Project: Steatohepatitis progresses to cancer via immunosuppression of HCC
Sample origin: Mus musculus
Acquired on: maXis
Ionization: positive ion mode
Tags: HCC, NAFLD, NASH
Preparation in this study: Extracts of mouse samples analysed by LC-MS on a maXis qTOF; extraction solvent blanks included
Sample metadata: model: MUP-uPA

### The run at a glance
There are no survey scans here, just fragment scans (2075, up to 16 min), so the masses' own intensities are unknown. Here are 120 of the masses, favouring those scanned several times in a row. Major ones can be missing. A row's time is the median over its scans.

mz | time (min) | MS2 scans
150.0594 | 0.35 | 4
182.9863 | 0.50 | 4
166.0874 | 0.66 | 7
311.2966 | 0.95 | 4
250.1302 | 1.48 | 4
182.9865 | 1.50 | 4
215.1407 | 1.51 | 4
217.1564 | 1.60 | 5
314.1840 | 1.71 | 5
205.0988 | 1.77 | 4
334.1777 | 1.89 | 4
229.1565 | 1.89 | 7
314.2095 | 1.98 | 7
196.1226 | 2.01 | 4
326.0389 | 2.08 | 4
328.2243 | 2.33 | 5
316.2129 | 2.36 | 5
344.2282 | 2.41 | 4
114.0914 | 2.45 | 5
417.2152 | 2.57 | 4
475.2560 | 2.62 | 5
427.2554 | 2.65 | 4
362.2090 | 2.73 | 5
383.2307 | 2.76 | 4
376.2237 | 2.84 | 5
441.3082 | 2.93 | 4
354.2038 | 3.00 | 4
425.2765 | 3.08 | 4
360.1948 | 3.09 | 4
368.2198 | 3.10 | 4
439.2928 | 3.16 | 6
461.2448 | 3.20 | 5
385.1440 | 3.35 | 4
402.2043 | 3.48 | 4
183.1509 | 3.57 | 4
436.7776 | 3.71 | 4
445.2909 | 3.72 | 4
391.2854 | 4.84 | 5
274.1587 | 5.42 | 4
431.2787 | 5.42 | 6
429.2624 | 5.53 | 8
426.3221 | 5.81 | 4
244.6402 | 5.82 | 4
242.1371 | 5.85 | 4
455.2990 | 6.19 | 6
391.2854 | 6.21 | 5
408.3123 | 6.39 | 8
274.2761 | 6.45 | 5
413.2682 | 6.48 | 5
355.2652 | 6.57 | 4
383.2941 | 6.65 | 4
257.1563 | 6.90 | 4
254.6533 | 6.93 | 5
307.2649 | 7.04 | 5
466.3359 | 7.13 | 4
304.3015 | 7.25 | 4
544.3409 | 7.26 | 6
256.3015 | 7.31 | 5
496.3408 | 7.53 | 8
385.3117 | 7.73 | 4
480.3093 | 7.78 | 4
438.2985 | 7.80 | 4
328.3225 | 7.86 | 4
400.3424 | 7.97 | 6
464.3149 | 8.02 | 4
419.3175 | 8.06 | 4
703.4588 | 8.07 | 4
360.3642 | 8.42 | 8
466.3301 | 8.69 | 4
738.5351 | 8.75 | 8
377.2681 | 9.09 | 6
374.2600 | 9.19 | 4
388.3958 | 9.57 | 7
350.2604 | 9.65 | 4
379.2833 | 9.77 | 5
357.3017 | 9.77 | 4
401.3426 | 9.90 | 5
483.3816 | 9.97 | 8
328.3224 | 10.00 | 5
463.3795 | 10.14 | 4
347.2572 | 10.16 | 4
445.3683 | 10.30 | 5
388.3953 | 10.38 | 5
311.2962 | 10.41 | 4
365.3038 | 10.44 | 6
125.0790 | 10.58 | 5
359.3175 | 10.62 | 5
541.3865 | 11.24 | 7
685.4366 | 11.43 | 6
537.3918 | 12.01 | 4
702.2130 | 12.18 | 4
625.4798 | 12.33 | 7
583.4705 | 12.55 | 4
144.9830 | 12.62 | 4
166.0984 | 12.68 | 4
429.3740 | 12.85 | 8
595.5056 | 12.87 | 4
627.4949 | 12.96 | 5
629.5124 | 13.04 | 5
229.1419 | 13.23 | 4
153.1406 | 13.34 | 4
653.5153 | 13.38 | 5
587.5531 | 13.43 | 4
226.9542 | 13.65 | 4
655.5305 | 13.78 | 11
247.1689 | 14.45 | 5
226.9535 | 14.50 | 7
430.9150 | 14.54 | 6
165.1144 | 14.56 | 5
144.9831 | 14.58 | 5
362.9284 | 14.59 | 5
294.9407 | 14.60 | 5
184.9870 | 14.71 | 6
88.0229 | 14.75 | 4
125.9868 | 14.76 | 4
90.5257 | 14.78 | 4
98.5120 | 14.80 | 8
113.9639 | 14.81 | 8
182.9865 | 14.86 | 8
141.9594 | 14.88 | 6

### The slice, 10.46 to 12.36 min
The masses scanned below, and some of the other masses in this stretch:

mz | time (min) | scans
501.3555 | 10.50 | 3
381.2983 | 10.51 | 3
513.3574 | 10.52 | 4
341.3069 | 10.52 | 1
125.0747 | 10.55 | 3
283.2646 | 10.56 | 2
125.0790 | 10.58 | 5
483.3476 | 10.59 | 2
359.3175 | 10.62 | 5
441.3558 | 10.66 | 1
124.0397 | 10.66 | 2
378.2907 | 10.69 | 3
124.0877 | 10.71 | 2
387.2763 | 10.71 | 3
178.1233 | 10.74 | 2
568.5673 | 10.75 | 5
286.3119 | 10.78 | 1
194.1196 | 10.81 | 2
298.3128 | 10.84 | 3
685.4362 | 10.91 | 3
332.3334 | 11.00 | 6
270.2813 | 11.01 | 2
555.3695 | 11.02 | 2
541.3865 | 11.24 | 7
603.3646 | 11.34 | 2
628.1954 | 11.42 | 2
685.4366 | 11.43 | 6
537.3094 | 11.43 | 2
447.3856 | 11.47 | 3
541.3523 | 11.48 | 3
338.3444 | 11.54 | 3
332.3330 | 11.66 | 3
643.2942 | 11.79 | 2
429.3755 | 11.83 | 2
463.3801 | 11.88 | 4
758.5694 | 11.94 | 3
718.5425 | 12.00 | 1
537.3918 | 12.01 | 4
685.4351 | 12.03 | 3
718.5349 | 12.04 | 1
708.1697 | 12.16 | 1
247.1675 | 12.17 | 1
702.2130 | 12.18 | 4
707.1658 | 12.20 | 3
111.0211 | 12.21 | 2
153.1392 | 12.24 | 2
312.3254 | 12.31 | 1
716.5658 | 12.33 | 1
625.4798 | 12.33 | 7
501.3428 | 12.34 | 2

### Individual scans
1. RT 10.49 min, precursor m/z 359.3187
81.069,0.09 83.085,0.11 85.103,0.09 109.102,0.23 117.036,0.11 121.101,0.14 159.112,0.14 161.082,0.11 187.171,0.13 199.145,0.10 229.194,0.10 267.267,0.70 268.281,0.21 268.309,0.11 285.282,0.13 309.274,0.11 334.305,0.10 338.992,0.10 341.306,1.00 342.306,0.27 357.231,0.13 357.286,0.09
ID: Losses from the precursor: H2O to 341.306. C21H43O4+; most likely C21H42O4 as [M+H]+. No structure assigned. Estimated probability 0.72.

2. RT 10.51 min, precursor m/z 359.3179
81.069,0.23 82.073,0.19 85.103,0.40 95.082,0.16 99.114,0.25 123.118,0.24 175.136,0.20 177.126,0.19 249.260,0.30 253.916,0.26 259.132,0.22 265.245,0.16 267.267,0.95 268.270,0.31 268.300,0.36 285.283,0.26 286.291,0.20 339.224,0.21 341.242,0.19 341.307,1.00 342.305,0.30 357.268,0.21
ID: Losses from the precursor: H2O to 341.307. C21H43O4+; most likely C21H42O4 as [M+H]+. No structure assigned. Much of the strong signal is not assigned to this ion.

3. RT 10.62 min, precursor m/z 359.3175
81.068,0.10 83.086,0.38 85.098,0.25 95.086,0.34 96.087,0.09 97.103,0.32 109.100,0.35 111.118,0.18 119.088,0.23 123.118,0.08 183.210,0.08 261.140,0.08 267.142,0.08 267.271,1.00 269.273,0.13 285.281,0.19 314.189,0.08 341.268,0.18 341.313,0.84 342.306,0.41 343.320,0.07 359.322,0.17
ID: Tentative composition C21H43O4+. Much of the strong signal is not assigned to this ion.

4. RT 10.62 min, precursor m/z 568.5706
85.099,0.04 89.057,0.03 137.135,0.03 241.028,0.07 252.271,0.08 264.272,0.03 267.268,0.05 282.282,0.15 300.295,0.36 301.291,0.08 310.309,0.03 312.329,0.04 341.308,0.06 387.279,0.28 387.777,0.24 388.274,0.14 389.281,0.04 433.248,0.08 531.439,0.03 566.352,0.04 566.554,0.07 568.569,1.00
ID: Tentative composition C36H74NO3+. A better scan would help confirm this. Much of the strong signal is not assigned to this ion.

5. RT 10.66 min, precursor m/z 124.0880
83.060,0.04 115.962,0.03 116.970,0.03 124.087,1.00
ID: Tentative composition C6H10N3+. A better scan would help confirm this.

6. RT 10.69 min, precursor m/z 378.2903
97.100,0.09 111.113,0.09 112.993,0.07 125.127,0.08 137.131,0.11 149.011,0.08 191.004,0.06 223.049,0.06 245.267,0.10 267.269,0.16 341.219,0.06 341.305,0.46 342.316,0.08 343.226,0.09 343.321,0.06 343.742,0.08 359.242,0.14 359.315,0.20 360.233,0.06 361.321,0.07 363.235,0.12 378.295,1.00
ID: Losses from the precursor: HCl to 342.316. Small ions: 97.100 C7H13+.

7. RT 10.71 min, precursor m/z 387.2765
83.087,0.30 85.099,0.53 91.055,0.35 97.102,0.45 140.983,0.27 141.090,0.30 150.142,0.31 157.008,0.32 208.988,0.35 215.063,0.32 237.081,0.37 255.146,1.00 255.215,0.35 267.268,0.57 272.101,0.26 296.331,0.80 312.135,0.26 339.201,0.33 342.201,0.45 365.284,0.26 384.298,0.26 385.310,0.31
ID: Small ions: 97.102 C7H13+, 83.087 C6H11+.

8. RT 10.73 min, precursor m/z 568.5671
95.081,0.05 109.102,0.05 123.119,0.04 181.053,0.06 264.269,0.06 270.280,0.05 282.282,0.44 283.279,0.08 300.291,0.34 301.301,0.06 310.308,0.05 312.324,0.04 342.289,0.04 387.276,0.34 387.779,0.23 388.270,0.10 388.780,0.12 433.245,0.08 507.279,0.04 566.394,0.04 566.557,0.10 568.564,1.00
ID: Assigned product ions: 300.291 C18H38NO2+, 282.282 C18H36NO+, 264.269 C18H34N+, 109.102 C8H13+. Tentative composition C36H74NO3+.

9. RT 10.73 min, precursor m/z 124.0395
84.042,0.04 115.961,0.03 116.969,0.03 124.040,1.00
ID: Tentative composition C6H6NO2+. A better scan would help confirm this.

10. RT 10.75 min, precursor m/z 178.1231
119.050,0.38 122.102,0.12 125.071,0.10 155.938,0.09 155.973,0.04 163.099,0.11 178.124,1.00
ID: Losses from the precursor: C3H9N to 119.050. Tentative composition C11H16NO+. Estimated probability 0.67.

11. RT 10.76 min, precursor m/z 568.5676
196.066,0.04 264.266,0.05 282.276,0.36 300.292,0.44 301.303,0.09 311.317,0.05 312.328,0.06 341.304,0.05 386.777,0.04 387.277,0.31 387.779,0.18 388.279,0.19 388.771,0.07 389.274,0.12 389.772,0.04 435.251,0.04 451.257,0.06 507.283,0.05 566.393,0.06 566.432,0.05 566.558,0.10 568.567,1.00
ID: Tentative composition C36H74NO3+.

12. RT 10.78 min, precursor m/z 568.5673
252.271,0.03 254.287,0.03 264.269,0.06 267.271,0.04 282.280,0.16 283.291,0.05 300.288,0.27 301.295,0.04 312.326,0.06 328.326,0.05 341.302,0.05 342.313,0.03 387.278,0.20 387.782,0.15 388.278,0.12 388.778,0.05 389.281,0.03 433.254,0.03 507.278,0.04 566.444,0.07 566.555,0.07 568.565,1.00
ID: Tentative composition C36H74NO3+.

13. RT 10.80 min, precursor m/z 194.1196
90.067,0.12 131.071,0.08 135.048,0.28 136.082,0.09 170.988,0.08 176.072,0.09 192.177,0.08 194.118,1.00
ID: Tentative composition C11H16NO2+. A better scan would help confirm this.

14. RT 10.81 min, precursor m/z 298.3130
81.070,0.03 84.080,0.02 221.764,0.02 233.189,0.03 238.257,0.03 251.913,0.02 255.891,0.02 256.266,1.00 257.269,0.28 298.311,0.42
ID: Losses from the precursor: C3H6 to 256.266. C19H40NO+; most likely C19H39NO as [M+H]+. No structure assigned. Estimated probability 0.87.

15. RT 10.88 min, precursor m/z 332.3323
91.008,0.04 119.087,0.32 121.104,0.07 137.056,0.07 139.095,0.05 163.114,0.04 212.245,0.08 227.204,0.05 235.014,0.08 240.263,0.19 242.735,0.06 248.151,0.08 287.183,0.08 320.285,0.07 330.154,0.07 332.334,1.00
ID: Tentative composition C23H42N+. A better scan would help confirm this.

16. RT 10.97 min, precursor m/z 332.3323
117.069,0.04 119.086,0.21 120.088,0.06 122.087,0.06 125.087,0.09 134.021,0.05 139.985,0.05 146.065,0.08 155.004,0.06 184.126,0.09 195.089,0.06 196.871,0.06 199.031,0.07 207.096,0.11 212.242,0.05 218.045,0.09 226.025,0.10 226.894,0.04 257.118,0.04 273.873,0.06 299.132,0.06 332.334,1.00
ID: Tentative composition C23H42N+. A better scan would help confirm this.

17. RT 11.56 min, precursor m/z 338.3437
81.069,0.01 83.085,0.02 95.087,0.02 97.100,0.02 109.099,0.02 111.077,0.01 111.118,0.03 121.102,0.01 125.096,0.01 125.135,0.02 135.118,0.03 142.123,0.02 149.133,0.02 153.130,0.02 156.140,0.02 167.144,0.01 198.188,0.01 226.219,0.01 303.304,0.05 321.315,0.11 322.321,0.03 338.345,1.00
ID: Fragment formulas: 321.315 C22H41O+, 303.304 C22H39+. Lipid FA 22:1 amide (C22H43NO, [M+H]+); chains and positions are not fixed. Estimated probability 0.94.

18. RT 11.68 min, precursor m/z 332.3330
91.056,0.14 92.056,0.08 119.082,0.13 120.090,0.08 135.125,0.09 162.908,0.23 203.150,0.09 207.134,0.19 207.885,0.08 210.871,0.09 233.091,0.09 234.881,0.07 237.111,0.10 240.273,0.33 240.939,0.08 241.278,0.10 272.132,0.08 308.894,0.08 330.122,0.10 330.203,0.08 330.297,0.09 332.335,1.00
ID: Tentative composition C23H42N+.

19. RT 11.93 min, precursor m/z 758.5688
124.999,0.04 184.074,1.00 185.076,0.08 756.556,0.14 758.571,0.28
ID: Lipid: PC 34:2 (C42H80NO8P, [M+H]+).

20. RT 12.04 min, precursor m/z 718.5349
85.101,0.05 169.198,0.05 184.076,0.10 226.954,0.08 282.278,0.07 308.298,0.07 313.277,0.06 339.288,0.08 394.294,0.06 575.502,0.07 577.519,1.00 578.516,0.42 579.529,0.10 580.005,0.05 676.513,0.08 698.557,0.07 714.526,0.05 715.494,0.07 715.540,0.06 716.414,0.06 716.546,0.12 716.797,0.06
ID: The ion is C39H77NO8P+. Estimated probability 0.98.

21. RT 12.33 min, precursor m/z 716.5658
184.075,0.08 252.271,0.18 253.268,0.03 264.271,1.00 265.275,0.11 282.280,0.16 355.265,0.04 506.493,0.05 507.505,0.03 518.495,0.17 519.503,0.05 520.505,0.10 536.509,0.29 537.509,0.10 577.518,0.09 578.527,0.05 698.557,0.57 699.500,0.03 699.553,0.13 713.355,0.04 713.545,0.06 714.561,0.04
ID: Fragments: 698.557 C40H76NO8+, 536.509 C34H66NO3+, 518.495 C34H64NO2+, 282.280 C18H36NO+, 264.271 C18H34N+, 252.271 C17H34N+. C40H78NO9+; most likely C40H77NO9 as [M+H]+. No structure assigned. Estimated probability 0.96. Class: Sphingolipids.

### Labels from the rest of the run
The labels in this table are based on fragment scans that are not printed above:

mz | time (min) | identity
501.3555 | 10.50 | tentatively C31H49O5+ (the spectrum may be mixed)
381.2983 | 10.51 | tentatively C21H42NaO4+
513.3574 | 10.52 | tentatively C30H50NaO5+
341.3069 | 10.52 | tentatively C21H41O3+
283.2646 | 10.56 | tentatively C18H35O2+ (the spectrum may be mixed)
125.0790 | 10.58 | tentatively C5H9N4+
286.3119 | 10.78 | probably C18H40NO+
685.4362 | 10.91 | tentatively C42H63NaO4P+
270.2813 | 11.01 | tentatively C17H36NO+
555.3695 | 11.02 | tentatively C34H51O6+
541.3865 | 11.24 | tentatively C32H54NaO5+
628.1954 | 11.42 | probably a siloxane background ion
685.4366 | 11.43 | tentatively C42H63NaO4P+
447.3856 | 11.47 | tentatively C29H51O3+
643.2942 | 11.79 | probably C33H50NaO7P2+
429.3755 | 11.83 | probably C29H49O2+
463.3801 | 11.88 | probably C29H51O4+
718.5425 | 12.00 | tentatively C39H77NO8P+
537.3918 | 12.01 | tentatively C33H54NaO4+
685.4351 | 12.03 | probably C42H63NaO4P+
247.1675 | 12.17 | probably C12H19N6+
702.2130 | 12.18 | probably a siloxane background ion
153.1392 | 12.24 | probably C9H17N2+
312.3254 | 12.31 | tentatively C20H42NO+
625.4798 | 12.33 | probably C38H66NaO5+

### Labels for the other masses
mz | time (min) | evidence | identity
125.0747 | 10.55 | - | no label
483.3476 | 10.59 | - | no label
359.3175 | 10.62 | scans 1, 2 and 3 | probably C21H42O4 [M+H]+
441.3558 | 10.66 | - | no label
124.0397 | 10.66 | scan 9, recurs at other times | tentatively C6H6NO2+ (perhaps background, or a peak's tail)
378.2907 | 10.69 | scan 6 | no label
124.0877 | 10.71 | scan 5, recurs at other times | tentatively C6H10N3+ (perhaps background, or a peak's tail)
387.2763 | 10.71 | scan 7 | no label
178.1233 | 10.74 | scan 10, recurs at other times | tentatively C11H16NO+ (perhaps background, or a peak's tail)
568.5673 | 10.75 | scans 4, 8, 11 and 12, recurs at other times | tentatively C36H74NO3+ (the spectrum may be mixed) (perhaps background, or a peak's tail)
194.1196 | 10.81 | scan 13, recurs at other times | tentatively C11H16NO2+ (perhaps background, or a peak's tail)
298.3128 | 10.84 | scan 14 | probably C19H39NO [M+H]+
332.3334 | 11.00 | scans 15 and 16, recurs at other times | tentatively C23H42N+ (perhaps background, or a peak's tail)
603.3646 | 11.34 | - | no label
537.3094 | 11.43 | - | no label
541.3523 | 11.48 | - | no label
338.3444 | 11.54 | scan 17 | FA 22:1 amide, C22H43NO [M+H]+, usually a lab contaminant
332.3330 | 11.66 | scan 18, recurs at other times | tentatively C23H42N+ (perhaps background, or a peak's tail)
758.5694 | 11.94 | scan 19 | PC 34:2, C42H80NO8P [M+H]+
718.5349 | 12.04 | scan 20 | C39H77NO8P+
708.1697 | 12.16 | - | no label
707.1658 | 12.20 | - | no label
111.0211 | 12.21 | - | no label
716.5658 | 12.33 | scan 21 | probably C40H77NO9 [M+H]+
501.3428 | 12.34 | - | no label